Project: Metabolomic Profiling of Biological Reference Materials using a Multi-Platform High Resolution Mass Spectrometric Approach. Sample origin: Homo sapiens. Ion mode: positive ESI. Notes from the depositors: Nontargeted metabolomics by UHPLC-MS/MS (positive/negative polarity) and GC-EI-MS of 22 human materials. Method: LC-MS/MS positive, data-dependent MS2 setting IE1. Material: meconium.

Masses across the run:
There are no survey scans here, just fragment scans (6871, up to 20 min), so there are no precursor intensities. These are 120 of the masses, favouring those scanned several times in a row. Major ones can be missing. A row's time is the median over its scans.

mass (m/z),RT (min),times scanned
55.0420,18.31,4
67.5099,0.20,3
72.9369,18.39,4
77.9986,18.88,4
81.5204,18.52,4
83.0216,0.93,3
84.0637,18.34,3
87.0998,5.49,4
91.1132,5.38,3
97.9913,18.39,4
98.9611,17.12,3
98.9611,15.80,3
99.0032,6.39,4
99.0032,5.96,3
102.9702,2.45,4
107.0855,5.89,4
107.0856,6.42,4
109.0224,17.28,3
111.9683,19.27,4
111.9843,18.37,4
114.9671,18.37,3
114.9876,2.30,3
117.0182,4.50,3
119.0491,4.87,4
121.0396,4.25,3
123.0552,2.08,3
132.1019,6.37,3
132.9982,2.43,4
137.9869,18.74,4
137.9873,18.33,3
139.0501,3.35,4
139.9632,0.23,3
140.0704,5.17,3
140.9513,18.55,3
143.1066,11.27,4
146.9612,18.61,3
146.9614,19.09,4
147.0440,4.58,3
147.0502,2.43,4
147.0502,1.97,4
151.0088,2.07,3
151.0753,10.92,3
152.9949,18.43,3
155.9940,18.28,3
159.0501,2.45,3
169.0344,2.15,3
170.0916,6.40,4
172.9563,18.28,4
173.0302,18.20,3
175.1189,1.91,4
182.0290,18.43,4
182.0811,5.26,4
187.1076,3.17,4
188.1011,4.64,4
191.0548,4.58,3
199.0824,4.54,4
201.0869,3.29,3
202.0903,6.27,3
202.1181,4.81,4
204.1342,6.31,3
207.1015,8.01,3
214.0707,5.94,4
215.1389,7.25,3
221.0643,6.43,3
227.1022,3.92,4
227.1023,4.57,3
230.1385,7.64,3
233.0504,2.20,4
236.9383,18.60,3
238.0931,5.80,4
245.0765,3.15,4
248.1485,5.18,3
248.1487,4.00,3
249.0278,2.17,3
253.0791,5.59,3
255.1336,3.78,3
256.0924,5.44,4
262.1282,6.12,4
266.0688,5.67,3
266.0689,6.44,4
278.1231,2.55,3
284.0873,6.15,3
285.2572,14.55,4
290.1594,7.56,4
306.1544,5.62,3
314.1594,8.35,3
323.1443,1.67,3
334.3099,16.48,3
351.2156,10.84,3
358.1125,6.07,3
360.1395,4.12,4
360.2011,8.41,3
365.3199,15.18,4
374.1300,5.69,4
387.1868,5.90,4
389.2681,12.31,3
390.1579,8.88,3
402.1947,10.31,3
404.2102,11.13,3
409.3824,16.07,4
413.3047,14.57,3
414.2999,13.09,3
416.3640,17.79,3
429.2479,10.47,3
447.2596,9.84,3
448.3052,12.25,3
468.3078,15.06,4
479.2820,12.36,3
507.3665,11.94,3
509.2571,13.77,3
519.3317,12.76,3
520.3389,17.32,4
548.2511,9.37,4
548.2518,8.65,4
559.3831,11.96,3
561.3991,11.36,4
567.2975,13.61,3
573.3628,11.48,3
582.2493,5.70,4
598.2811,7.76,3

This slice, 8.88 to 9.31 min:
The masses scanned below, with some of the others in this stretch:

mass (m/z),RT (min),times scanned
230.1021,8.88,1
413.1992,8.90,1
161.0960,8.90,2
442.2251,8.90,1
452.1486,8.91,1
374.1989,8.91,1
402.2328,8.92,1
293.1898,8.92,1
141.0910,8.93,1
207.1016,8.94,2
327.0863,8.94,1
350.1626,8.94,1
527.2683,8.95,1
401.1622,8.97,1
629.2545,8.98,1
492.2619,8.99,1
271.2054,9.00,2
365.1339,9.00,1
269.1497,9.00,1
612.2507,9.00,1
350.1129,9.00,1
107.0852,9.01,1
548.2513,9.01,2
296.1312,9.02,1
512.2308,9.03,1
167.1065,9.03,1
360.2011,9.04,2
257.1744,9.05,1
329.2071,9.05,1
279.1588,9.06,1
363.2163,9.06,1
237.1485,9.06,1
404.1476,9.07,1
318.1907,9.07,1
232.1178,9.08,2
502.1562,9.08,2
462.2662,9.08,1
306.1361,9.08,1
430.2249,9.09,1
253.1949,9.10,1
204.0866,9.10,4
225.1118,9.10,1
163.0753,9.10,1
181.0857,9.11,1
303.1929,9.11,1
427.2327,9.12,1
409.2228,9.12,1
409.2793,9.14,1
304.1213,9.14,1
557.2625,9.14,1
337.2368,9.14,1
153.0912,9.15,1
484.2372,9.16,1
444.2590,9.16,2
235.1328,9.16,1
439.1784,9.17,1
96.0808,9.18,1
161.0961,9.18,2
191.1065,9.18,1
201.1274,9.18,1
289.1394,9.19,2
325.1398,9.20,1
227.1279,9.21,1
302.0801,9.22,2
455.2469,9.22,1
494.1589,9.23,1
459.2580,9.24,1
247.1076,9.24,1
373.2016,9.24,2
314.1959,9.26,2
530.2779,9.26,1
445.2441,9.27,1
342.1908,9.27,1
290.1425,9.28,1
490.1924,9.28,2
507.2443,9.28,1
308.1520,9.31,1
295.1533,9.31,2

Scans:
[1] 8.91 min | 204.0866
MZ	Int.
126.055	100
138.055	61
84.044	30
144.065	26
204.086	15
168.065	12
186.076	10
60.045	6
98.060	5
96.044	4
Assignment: Composition C8H14NO5+; not identified further. (p = 1.00). Likely class: Organooxygen compounds.
Peaks:
  m/z 204.086 C8H14NO5+ (precursor)
  m/z 186.076 C8H12NO4+ (H2O lost)
  m/z 168.065 C8H10NO3+ (2 H2O lost)
  m/z 144.065 C6H10NO3+ (C2H4O2 lost)
  m/z 138.055 C7H8NO2+
  m/z 126.055 C6H8NO2+ (C2H6O3 lost)
  m/z 98.060 C5H8NO+ (C3H6O4 lost)
  m/z 96.044 C5H6NO+ (C3H8O4 lost)
  m/z 84.044 C4H6NO+ (C4H8O4 lost)
  m/z 60.045 C2H6NO+ (C6H8O4 lost)

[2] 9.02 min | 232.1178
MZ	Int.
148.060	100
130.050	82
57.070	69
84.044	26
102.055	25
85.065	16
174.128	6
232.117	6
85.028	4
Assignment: Likely formula C10H17NO5 ([M+H]+, ion C10H18NO5+). (p = 1.00). Likely class: Carboxylic acids and derivatives.
Peaks:
  m/z 232.117 C10H18NO5+ (precursor)
  m/z 148.060 C5H10NO4+ (C5H8O lost)
  m/z 130.050 C5H8NO3+ (C5H10O2 lost)
  m/z 102.055 C4H8NO2+ (C6H10O3 lost)
  m/z 85.065 C5H9O+ (C5H9NO4 lost)
  m/z 85.028 C4H5O2+ (C6H13NO3 lost)
  m/z 84.044 C4H6NO+ (C6H12O4 lost)
  m/z 57.070 C4H9+ (C6H9NO5 lost)
Chance of each structure for C10H17NO5 [M+H]+:
  CC(C)CC(=O)NC(CCC(=O)O)C(=O)O, p=0.32
  Glu-C5:0, CCCCC(=O)NC(CCC(=O)O)C(=O)O (in silico), p=0.03
  not listed, p=0.65

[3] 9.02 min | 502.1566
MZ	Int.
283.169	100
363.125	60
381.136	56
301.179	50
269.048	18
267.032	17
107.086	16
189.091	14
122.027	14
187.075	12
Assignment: Likely formula C22H31NO8S2 ([M+H]+, ion C22H32NO8S2+). (p = 0.90).
Peaks:
  m/z 381.136 C19H25O6S+ (C3H7NO2S lost)
  m/z 363.125 C19H23O5S+ (C3H9NO3S lost)
  m/z 301.179 C19H25O3+
  m/z 283.169 C19H23O2+
  m/z 269.048 C12H13O5S+
  m/z 267.032 C12H11O5S+
  m/z 189.091 C12H13O2+
  m/z 187.075 C12H11O2+
  m/z 122.027 C3H8NO2S+
  m/z 107.086 C8H11+

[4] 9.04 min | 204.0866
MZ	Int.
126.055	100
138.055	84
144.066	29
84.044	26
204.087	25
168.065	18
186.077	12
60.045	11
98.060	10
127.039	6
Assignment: [M+H-H2O]+, C8H15NO6, CC(O)=NC1C(O)OC(CO)C(O)C1O, N-acetylglucosamine [level 2] Alternative with the same formula: N-Acetyl-D-Mannosamine (CC(=O)NC(C=O)C(O)C(O)C(O)CO). Belongs to Organic oxygen compounds > Organooxygen compounds.
Peaks:
  m/z 204.087 C8H14NO5+ (precursor)
  m/z 186.077 C8H12NO4+ (H2O lost)
  m/z 168.065 C8H10NO3+ (2 H2O lost)
  m/z 144.066 C6H10NO3+ (C2H4O2 lost)
  m/z 138.055 C7H8NO2+
  m/z 127.039 C6H7O3+ (C2H7NO2 lost)
  m/z 126.055 C6H8NO2+ (C2H6O3 lost)
  m/z 98.060 C5H8NO+ (C3H6O4 lost)
  m/z 84.044 C4H6NO+ (C4H8O4 lost)
  m/z 60.045 C2H6NO+ (C6H8O4 lost)

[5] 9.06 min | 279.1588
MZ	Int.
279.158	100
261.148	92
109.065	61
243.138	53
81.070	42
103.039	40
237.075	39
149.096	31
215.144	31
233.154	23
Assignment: Composition C16H23O4+; not identified further. (p = 1.00).
Peaks:
  m/z 279.158 C16H23O4+ (precursor)
  m/z 261.148 C16H21O3+ (H2O lost)
  m/z 243.138 C16H19O2+ (2 H2O lost)
  m/z 233.154 C15H21O2+ (CH2O2 lost)
  m/z 149.096 C10H13O+ (C6H10O3 lost)
  m/z 109.065 C7H9O+ (C9H14O3 lost)
  m/z 103.039 C4H7O3+ (C12H16O lost)
  m/z 81.070 C6H9+ (C10H14O4 lost)

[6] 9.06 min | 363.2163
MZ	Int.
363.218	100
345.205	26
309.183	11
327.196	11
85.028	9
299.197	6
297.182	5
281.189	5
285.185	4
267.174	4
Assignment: Likely formula C21H30O5 ([M+H]+, ion C21H31O5+). (p = 0.92).
Peaks:
  m/z 363.218 C21H31O5+ (precursor)
  m/z 345.205 C21H29O4+ (H2O lost)
  m/z 327.196 C21H27O3+ (2 H2O lost)
  m/z 285.185 C19H25O2+ (C2H6O3 lost)
  m/z 267.174 C19H23O+
  m/z 85.028 C4H5O2+
Chance of each structure for C21H30O5 [M+H]+:
  CC12CCC(=O)C=C1CCC1C2C(=O)CC2(C)C1CCC2(O)C(O)CO, p=0.13
  18-hydroxycorticosterone, CC12CCC(=O)C=C1CCC1C2C(O)CC2(CO)C(C(=O)CO)CCC12, p=0.06
  CC12CCC(=O)C=C1C(O)CC1C2CCC2(C)C1CCC2(O)C(=O)CO, p=0.06
  O=C1C=C2CCC3C(CCC4(CO)C(C(=O)CO)CCC34)C2(CO)CC1, p=0.04
  6-Hydroxycorticosterone, CC12CCC(=O)C=C1C(O)CC1C2C(O)CC2(C)C(C(=O)CO)CCC12, p=0.03
  not listed, p=0.68

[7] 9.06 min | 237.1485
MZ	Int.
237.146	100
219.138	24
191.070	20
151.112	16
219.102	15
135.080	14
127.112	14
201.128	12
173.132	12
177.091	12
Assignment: Mass differences fit H2O to 219.138, 2 H2O to 201.128, CH2O2 + H2O to 173.132. Small ions: 173.132 C13H17+, 151.112 C10H15O+, 135.080 C9H11O+, 127.112 C8H15O+. No formula scored well. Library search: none.

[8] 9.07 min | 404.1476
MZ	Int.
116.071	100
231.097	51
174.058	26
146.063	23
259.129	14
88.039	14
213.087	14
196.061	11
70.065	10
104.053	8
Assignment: Likely formula C16H25N3O7S ([M+H]+, ion C16H26N3O7S+). (p = 0.97). Likely class: Carboxylic acids and derivatives.
Peaks:
  m/z 259.129 C11H19N2O5+ (C5H7NO2S lost)
  m/z 231.097 C9H15N2O5+ (C7H11NO2S lost)
  m/z 213.087 C9H13N2O4+ (C7H13NO3S lost)
  m/z 196.061 C9H10NO4+
  m/z 174.058 C7H12NO2S+
  m/z 146.063 C6H12NOS+
  m/z 116.071 C5H10NO2+
  m/z 104.053 C4H10NS+
  m/z 88.039 C3H6NO2+
  m/z 70.065 C4H8N+
Chance of each structure for C16H25N3O7S [M+H]+:
  CSCCC(NC(C)=O)C(=O)NC(CC(=O)O)C(=O)N1CCCC1C(=O)O (in silico), p=0.22
  not listed, p=0.78

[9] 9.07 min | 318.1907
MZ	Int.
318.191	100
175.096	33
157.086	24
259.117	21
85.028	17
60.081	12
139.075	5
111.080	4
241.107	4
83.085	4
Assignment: Tentatively the lipid CAR 8:1;O2 (C15H27NO6, [M+H]+). (p = 0.66).
Peaks:
  m/z 318.191 C15H28NO6+ (precursor)
  m/z 259.117 C12H19O6+ (C3H9N lost)
  m/z 241.107 C12H17O5+
  m/z 175.096 C8H15O4+ (C7H13NO2 lost)
  m/z 157.086 C8H13O3+ (C7H15NO3 lost)
  m/z 139.075 C8H11O2+ (C7H17NO4 lost)
  m/z 111.080 C7H11O+
  m/z 85.028 C4H5O2+
  m/z 83.085 C6H11+
  m/z 60.081 C3H10N+

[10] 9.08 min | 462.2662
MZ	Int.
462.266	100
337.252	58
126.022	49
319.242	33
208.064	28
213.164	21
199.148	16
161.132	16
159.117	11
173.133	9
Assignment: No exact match. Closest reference: Taurodeoxycholic acid, CC(CCC(=O)NCCS(=O)(=O)O)C1CCC2C3CCC4CC(O)CCC4(C)C3CC(O)C12C ([M+H-2H2O]+ 464.2829), shifted by -2.0157 (-H2). That gives C26H40NO4S+. The scaffold is a hypothesis.
Peaks:
  m/z 462.266 C26H40NO4S+ (precursor)
  m/z 337.252 C24H33O+ (C2H7NO3S lost)
  m/z 319.242 C24H31+
  m/z 213.164 C16H21+
  m/z 208.064 C7H14NO4S+
  m/z 199.148 C15H19+
  m/z 173.133 C13H17+
  m/z 161.132 C12H17+
  m/z 159.117 C12H15+
  m/z 126.022 C2H8NO3S+

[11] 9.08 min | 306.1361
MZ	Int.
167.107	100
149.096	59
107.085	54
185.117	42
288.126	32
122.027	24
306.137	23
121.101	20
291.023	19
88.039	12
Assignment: Likely formula C13H23NO5S ([M+H]+, ion C13H24NO5S+). (p = 0.73).
Peaks:
  m/z 306.137 C13H24NO5S+ (precursor)
  m/z 288.126 C13H22NO4S+ (H2O lost)
  m/z 185.117 C10H17O3+ (C3H7NO2S lost)
  m/z 167.107 C10H15O2+ (C3H9NO3S lost)
  m/z 149.096 C10H13O+
  m/z 122.027 C3H8NO2S+ (C10H16O3 lost)
  m/z 121.101 C9H13+ (C4H11NO5S lost)
  m/z 107.085 C8H11+ (C5H13NO5S lost)
  m/z 88.039 C3H6NO2+

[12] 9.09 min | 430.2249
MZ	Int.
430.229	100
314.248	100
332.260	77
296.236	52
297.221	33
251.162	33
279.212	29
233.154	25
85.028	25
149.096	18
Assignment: Small ions: 149.096 C10H13O+, 85.028 C4H5O2+. No formula scored well. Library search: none.

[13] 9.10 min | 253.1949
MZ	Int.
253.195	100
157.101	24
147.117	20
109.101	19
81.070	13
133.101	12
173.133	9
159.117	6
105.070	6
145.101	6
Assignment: Composition C19H25+; not identified further. (p = 1.00).
Peaks:
  m/z 253.195 C19H25+ (precursor)
  m/z 173.133 C13H17+ (C6H8 lost)
  m/z 159.117 C12H15+ (C7H10 lost)
  m/z 157.101 C12H13+ (C7H12 lost)
  m/z 147.117 C11H15+ (C8H10 lost)
  m/z 145.101 C11H13+ (C8H12 lost)
  m/z 133.101 C10H13+ (C9H12 lost)
  m/z 109.101 C8H13+ (C11H12 lost)
  m/z 105.070 C8H9+ (C11H16 lost)
  m/z 81.070 C6H9+ (C13H16 lost)

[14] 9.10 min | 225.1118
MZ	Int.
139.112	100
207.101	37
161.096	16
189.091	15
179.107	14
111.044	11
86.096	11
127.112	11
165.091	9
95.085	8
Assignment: Level 4: C12H16O4 | [M+H]+.
Peaks:
  m/z 207.101 C12H15O3+ (H2O lost)
  m/z 189.091 C12H13O2+ (2 H2O lost)
  m/z 179.107 C11H15O2+ (CH2O2 lost)
  m/z 165.091 C10H13O2+ (C2H4O2 lost)
  m/z 161.096 C11H13O+ (CH2O2 + H2O lost)
  m/z 139.112 C9H15O+ (C3H2O3 lost)
  m/z 127.112 C8H15O+ (C4H2O3 lost)
  m/z 111.044 C6H7O2+ (C6H10O2 lost)
  m/z 95.085 C7H11+ (C5H6O4 lost)

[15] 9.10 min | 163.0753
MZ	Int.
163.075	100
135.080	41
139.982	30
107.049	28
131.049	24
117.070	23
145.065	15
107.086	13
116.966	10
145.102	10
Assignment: Composition C10H11O2+; not identified further. (p = 1.00).
Peaks:
  m/z 163.075 C10H11O2+ (precursor)
  m/z 145.065 C10H9O+ (H2O lost)
  m/z 135.080 C9H11O+ (CO lost)
  m/z 131.049 C9H7O+ (CH4O lost)
  m/z 117.070 C9H9+ (CH2O2 lost)
  m/z 107.086 C8H11+ (C2O2 lost)
  m/z 107.049 C7H7O+ (C3H4O lost)

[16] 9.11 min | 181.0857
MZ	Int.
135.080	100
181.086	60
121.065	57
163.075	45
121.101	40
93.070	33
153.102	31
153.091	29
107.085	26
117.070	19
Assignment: Composition C10H13O3+; not identified further. (p = 1.00).
Peaks:
  m/z 181.086 C10H13O3+ (precursor)
  m/z 163.075 C10H11O2+ (H2O lost)
  m/z 153.091 C9H13O2+ (CO lost)
  m/z 135.080 C9H11O+ (CH2O2 lost)
  m/z 121.065 C8H9O+ (C2H4O2 lost)
  m/z 117.070 C9H9+ (CH2O2 + H2O lost)
  m/z 107.085 C8H11+ (C2H2O3 lost)
  m/z 93.070 C7H9+ (C3H4O3 lost)

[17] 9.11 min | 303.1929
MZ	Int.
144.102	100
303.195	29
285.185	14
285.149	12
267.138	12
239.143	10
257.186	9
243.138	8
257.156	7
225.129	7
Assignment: Small ions: 144.102 C7H14NO2+. No formula scored well. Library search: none.

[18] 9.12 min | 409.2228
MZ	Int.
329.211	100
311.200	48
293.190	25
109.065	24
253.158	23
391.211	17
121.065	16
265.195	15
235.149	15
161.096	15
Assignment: Ranked ion formulas (unconfirmed): C23H29N4O3+ 0.58; C22H33O7+ 0.42. The first would be C23H28N4O3 as [M+H]+. If C23H29N4O3+: assigned ions: 311.200 C21H27O2+, 293.190 C21H25O+, 265.195 C20H25+, 253.158 C18H21O+, 235.149 C18H19+, 161.096 C11H13O+, 121.065 C8H9O+, 109.065 C7H9O+. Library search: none.

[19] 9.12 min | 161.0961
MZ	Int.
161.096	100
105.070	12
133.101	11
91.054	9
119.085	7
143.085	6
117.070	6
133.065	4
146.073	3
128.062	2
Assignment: Composition C11H13O+; not identified further. (p = 1.00).
Peaks:
  m/z 161.096 C11H13O+ (precursor)
  m/z 146.073 C10H10O+•
  m/z 143.085 C11H11+ (H2O lost)
  m/z 133.101 C10H13+ (CO lost)
  m/z 133.065 C9H9O+ (C2H4 lost)
  m/z 128.062 C10H8+•
  m/z 119.085 C9H11+ (C2H2O lost)
  m/z 117.070 C9H9+ (C2H4O lost)
  m/z 105.070 C8H9+ (C3H4O lost)
  m/z 91.054 C7H7+ (C4H6O lost)

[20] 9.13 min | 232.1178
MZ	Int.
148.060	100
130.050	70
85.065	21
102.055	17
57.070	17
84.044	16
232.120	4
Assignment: Likely formula C10H17NO5 ([M+H]+, ion C10H18NO5+). (p = 1.00). Likely class: Carboxylic acids and derivatives.
Peaks:
  m/z 232.120 C10H18NO5+ (precursor)
  m/z 148.060 C5H10NO4+ (C5H8O lost)
  m/z 130.050 C5H8NO3+ (C5H10O2 lost)
  m/z 102.055 C4H8NO2+ (C6H10O3 lost)
  m/z 85.065 C5H9O+ (C5H9NO4 lost)
  m/z 84.044 C4H6NO+ (C6H12O4 lost)
  m/z 57.070 C4H9+ (C6H9NO5 lost)
Chance of each structure for C10H17NO5 [M+H]+:
  CC(C)CC(=O)NC(CCC(=O)O)C(=O)O, p=0.32
  Glu-C5:0, CCCCC(=O)NC(CCC(=O)O)C(=O)O (in silico), p=0.03
  not listed, p=0.65

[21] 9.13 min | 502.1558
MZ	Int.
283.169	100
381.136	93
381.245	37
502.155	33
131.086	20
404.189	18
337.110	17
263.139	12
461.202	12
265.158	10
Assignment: Likely formula C22H31NO8S2 ([M+H]+, ion C22H32NO8S2+). This scan alone may not settle the call. (p = 0.76).
Peaks:
  m/z 502.155 C22H32NO8S2+ (precursor)
  m/z 404.189 C22H30NO4S+ (H2O4S lost)
  m/z 381.136 C19H25O6S+ (C3H7NO2S lost)
  m/z 337.110 C17H21O5S+ (C5H11NO3S lost)
  m/z 283.169 C19H23O2+
  m/z 265.158 C19H21O+
  m/z 131.086 C10H11+

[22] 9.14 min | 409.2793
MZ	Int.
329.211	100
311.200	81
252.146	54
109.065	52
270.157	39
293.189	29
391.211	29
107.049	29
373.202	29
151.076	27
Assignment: Small ions: 151.076 C9H11O2+, 109.065 C7H9O+, 107.049 C7H7O+. No formula scored well. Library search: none.

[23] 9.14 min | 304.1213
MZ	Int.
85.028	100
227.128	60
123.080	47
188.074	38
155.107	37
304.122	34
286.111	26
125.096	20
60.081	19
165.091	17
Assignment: Composition C13H22NO5S+; not identified further. (p = 0.97).
Peaks:
  m/z 304.122 C13H22NO5S+ (precursor)
  m/z 286.111 C13H20NO4S+ (H2O lost)
  m/z 227.128 C12H19O4+ (CH3NOS lost)
  m/z 188.074 C8H14NO2S+ (C5H8O3 lost)
  m/z 165.091 C10H13O2+ (C3H9NO3S lost)
  m/z 155.107 C9H15O2+ (C4H7NO3S lost)
  m/z 125.096 C8H13O+ (C5H9NO4S lost)
  m/z 123.080 C8H11O+ (C5H11NO4S lost)
  m/z 85.028 C4H5O2+
  m/z 60.081 C3H10N+

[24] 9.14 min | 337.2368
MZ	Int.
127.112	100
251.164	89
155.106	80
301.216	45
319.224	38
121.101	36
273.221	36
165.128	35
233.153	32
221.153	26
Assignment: Composition C20H33O4+; not identified further. (p = 1.00).
Peaks:
  m/z 301.216 C20H29O2+ (2 H2O lost)
  m/z 273.221 C19H29O+ (CH2O2 + H2O lost)
  m/z 251.164 C15H23O3+ (C5H10O lost)
  m/z 233.153 C15H21O2+ (C5H12O2 lost)
  m/z 221.153 C14H21O2+ (C6H12O2 lost)
  m/z 165.128 C11H17O+ (C9H16O3 lost)
  m/z 155.106 C9H15O2+ (C11H18O2 lost)
  m/z 127.112 C8H15O+
  m/z 121.101 C9H13+

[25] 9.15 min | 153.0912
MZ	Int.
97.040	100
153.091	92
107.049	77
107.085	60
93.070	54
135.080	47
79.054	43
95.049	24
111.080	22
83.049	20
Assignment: Composition C9H13O2+; not identified further. (p = 1.00).
Peaks:
  m/z 153.091 C9H13O2+ (precursor)
  m/z 135.080 C9H11O+ (H2O lost)
  m/z 111.080 C7H11O+ (C2H2O lost)
  m/z 107.085 C8H11+ (CH2O2 lost)
  m/z 107.049 C7H7O+ (C2H6O lost)
  m/z 95.049 C6H7O+ (C3H6O lost)
  m/z 93.070 C7H9+ (C2H4O2 lost)
  m/z 83.049 C5H7O+ (C4H6O lost)
  m/z 79.054 C6H7+ (C3H6O2 lost)

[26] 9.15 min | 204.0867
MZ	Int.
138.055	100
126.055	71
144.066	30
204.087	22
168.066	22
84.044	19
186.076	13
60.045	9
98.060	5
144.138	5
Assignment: [M+H-H2O]+, C8H15NO6, CC(O)=NC1C(O)OC(CO)C(O)C1O, N-acetylglucosamine [level 2]. Class: Organic oxygen compounds / Organooxygen compounds.
Peaks:
  m/z 204.087 C8H14NO5+ (precursor)
  m/z 186.076 C8H12NO4+ (H2O lost)
  m/z 168.066 C8H10NO3+ (2 H2O lost)
  m/z 144.066 C6H10NO3+ (C2H4O2 lost)
  m/z 138.055 C7H8NO2+
  m/z 126.055 C6H8NO2+ (C2H6O3 lost)
  m/z 98.060 C5H8NO+ (C3H6O4 lost)
  m/z 84.044 C4H6NO+ (C4H8O4 lost)
  m/z 60.045 C2H6NO+ (C6H8O4 lost)

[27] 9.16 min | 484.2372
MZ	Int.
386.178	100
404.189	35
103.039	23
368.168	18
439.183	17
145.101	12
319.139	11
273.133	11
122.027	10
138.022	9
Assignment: Small ions: 145.101 C11H13+, 103.039 C4H7O3+. Ranked ion formulas (unconfirmed): C24H38NO7S+ 0.14. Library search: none.

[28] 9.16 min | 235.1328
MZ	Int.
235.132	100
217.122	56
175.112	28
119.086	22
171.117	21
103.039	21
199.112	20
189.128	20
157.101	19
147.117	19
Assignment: Composition C14H19O3+; not identified further. (p = 0.99).
Peaks:
  m/z 235.132 C14H19O3+ (precursor)
  m/z 217.122 C14H17O2+ (H2O lost)
  m/z 199.112 C14H15O+ (2 H2O lost)
  m/z 189.128 C13H17O+ (CH2O2 lost)
  m/z 175.112 C12H15O+ (C2H4O2 lost)
  m/z 171.117 C13H15+ (CH2O2 + H2O lost)
  m/z 157.101 C12H13+ (C2H6O3 lost)
  m/z 147.117 C11H15+ (C3H4O3 lost)
  m/z 119.086 C9H11+ (C5H8O3 lost)
  m/z 103.039 C4H7O3+ (C10H12 lost)

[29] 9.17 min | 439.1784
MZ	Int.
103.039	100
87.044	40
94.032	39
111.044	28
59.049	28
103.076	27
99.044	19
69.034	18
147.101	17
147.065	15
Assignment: Small ions: 147.101 C7H15O3+, 147.065 C6H11O4+, 111.044 C6H7O2+, 103.076 C5H11O2+, 103.039 C4H7O3+, 99.044 C5H7O2+, 87.044 C4H7O2+, 69.034 C4H5O+, 59.049 C3H7O+. No formula scored well. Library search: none.

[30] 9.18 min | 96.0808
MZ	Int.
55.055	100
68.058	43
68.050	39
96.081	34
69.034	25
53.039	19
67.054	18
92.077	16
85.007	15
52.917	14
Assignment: Composition C6H10N+; not identified further. (p = 1.00).
Peaks:
  m/z 96.081 C6H10N+ (precursor)
  m/z 68.050 C4H6N+ (C2H4 lost)
  m/z 67.054 C5H7+ (CH3N lost)
  m/z 55.055 C4H7+ (C2H3N lost)
  m/z 53.039 C4H5+ (C2H5N lost)

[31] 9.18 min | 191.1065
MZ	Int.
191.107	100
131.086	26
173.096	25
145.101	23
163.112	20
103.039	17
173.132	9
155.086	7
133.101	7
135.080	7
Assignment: Composition C12H15O2+; not identified further. (p = 1.00).
Peaks:
  m/z 191.107 C12H15O2+ (precursor)
  m/z 173.096 C12H13O+ (H2O lost)
  m/z 163.112 C11H15O+ (CO lost)
  m/z 155.086 C12H11+ (2 H2O lost)
  m/z 145.101 C11H13+ (CH2O2 lost)
  m/z 135.080 C9H11O+ (C3H4O lost)
  m/z 133.101 C10H13+ (C2H2O2 lost)
  m/z 131.086 C10H11+ (C2H4O2 lost)

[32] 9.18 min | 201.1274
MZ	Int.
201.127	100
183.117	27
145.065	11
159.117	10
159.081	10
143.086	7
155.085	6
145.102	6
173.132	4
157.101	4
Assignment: Mass differences fit H2O to 183.117, C2H2O to 159.117, C3H6 to 159.081, C4H8 to 145.065. Small ions: 173.132 C13H17+, 159.117 C12H15+, 157.101 C12H13+, 155.085 C12H11+, 145.102 C11H13+, 143.086 C11H11+. No formula scored well. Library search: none.

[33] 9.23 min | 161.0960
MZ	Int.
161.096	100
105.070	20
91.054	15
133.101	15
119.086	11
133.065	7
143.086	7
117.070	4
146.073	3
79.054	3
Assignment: Composition C11H13O+; not identified further. (p = 1.00).
Peaks:
  m/z 161.096 C11H13O+ (precursor)
  m/z 146.073 C10H10O+•
  m/z 143.086 C11H11+ (H2O lost)
  m/z 133.101 C10H13+ (CO lost)
  m/z 133.065 C9H9O+ (C2H4 lost)
  m/z 119.086 C9H11+ (C2H2O lost)
  m/z 117.070 C9H9+ (C2H4O lost)
  m/z 105.070 C8H9+ (C3H4O lost)
  m/z 91.054 C7H7+ (C4H6O lost)
  m/z 79.054 C6H7+ (C5H6O lost)

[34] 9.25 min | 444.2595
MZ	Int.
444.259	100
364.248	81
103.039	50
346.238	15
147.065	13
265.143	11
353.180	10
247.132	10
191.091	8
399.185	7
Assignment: Best ion formula, uncertain: C22H38NO8+. This scan alone may not settle the call. (p = 0.73).
Peaks:
  m/z 444.259 C22H38NO8+ (precursor)
  m/z 364.248 C21H34NO4+ (CH4O4 lost)
  m/z 346.238 C21H32NO3+
  m/z 265.143 C15H21O4+ (C7H17NO4 lost)
  m/z 191.091 C8H15O5+
  m/z 147.065 C6H11O4+
  m/z 103.039 C4H7O3+

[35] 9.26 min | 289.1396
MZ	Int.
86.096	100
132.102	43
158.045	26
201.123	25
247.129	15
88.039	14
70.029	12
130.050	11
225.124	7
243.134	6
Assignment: Likely formula C12H20N2O6 ([M+H]+, ion C12H21N2O6+). (p = 0.99). Likely class: Carboxylic acids and derivatives.
Peaks:
  m/z 247.129 C10H19N2O5+ (C2H2O lost)
  m/z 243.134 C11H19N2O4+ (CH2O2 lost)
  m/z 225.124 C11H17N2O3+ (CH2O2 + H2O lost)
  m/z 201.123 C9H17N2O3+ (C3H4O3 lost)
  m/z 158.045 C6H8NO4+ (C6H13NO2 lost)
  m/z 132.102 C6H14NO2+ (C6H7NO4 lost)
  m/z 130.050 C5H8NO3+ (C7H13NO3 lost)
  m/z 88.039 C3H6NO2+
  m/z 86.096 C5H12N+
  m/z 70.029 C3H4NO+

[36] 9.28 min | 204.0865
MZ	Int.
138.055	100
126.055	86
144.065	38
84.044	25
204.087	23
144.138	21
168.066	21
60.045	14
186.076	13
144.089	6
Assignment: [M+H-H2O]+ of N-acetylglucosamine (C8H15NO6); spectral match. C1(O)C(CO)OC(O)C(N=C(C)O)C1O Alternative with the same formula: N-Acetyl-D-Mannosamine (CC(=O)NC(C=O)C(O)C(O)C(O)CO). Belongs to Organooxygen compounds.
Peaks:
  m/z 204.087 C8H14NO5+ (precursor)
  m/z 186.076 C8H12NO4+ (H2O lost)
  m/z 168.066 C8H10NO3+ (2 H2O lost)
  m/z 144.065 C6H10NO3+ (C2H4O2 lost)
  m/z 138.055 C7H8NO2+
  m/z 126.055 C6H8NO2+ (C2H6O3 lost)
  m/z 84.044 C4H6NO+ (C4H8O4 lost)
  m/z 60.045 C2H6NO+ (C6H8O4 lost)

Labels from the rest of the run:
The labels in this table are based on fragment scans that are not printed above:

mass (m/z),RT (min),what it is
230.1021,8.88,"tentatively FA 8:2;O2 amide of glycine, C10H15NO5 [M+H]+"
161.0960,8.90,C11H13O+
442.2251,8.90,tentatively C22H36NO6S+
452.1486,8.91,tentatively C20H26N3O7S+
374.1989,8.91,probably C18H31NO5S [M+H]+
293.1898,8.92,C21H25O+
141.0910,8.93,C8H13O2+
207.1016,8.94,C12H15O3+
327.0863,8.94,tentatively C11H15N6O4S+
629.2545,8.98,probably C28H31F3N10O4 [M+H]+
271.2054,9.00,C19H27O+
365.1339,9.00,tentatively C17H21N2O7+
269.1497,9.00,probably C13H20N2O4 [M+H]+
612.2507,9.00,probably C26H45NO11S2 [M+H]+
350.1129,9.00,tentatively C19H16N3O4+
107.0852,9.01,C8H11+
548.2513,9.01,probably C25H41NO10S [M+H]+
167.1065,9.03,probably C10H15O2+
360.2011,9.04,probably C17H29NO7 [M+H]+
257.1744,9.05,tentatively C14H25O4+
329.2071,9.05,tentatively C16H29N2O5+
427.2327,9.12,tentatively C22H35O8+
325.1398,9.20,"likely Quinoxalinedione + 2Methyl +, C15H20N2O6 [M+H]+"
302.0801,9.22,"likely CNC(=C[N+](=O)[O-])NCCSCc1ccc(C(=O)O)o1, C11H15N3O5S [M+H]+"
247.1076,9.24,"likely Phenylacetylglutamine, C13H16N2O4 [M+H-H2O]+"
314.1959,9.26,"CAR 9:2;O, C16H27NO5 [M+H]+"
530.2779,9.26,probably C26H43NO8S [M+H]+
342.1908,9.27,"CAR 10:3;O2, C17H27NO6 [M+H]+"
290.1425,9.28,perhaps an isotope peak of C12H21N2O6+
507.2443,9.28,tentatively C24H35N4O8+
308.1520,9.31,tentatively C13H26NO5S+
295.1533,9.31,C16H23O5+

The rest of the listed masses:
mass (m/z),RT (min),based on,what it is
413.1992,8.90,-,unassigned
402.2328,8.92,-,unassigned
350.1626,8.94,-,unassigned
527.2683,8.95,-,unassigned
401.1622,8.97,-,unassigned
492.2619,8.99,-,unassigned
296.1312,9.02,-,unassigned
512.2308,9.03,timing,probably [M+H-2H2O]+ of the molecule that gives 548.2513 (C25H41NO10S)
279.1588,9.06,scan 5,C16H23O4+
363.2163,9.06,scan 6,probably C21H30O5 [M+H]+
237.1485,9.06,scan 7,unassigned
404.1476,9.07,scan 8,probably C16H25N3O7S [M+H]+
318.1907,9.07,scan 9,"tentatively CAR 8:1;O2, C15H27NO6 [M+H]+"
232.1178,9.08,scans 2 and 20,probably C10H17NO5 [M+H]+
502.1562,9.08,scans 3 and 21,probably C22H31NO8S2 [M+H]+
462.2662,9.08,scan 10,C26H40NO4S+
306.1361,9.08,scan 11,probably C13H23NO5S [M+H]+
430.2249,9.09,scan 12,unassigned
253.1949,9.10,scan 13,C19H25+
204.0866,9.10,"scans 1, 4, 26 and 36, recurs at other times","putatively N-acetylglucosamine or an isomer, C8H15NO6 [M+H-H2O]+ (perhaps background, or a peak's tail)"
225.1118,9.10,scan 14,probably C12H16O4 [M+H]+
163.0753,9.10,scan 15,C10H11O2+
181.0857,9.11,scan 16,C10H13O3+
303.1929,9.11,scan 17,unassigned
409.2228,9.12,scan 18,unassigned
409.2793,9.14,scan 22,unassigned
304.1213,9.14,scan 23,C13H22NO5S+
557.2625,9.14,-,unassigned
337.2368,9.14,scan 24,C20H33O4+
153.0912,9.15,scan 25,C9H13O2+
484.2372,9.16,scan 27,unassigned
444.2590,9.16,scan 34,tentatively C22H38NO8+
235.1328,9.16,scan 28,C14H19O3+
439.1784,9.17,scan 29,unassigned
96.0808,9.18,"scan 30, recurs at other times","C6H10N+ (perhaps background, or a peak's tail)"
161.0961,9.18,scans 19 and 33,C11H13O+
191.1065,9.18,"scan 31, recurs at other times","C12H15O2+ (perhaps background, or a peak's tail)"
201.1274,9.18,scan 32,unassigned
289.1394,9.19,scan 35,probably C12H20N2O6 [M+H]+
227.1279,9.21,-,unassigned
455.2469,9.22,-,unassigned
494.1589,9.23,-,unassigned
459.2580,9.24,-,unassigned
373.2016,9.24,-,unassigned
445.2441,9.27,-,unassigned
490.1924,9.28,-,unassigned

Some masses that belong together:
- At 9.01 min, 2 masses probably come from one molecule, C25H41NO10S: 548.2513 [M+H]+ and 512.2308 [M+H-2H2O]+.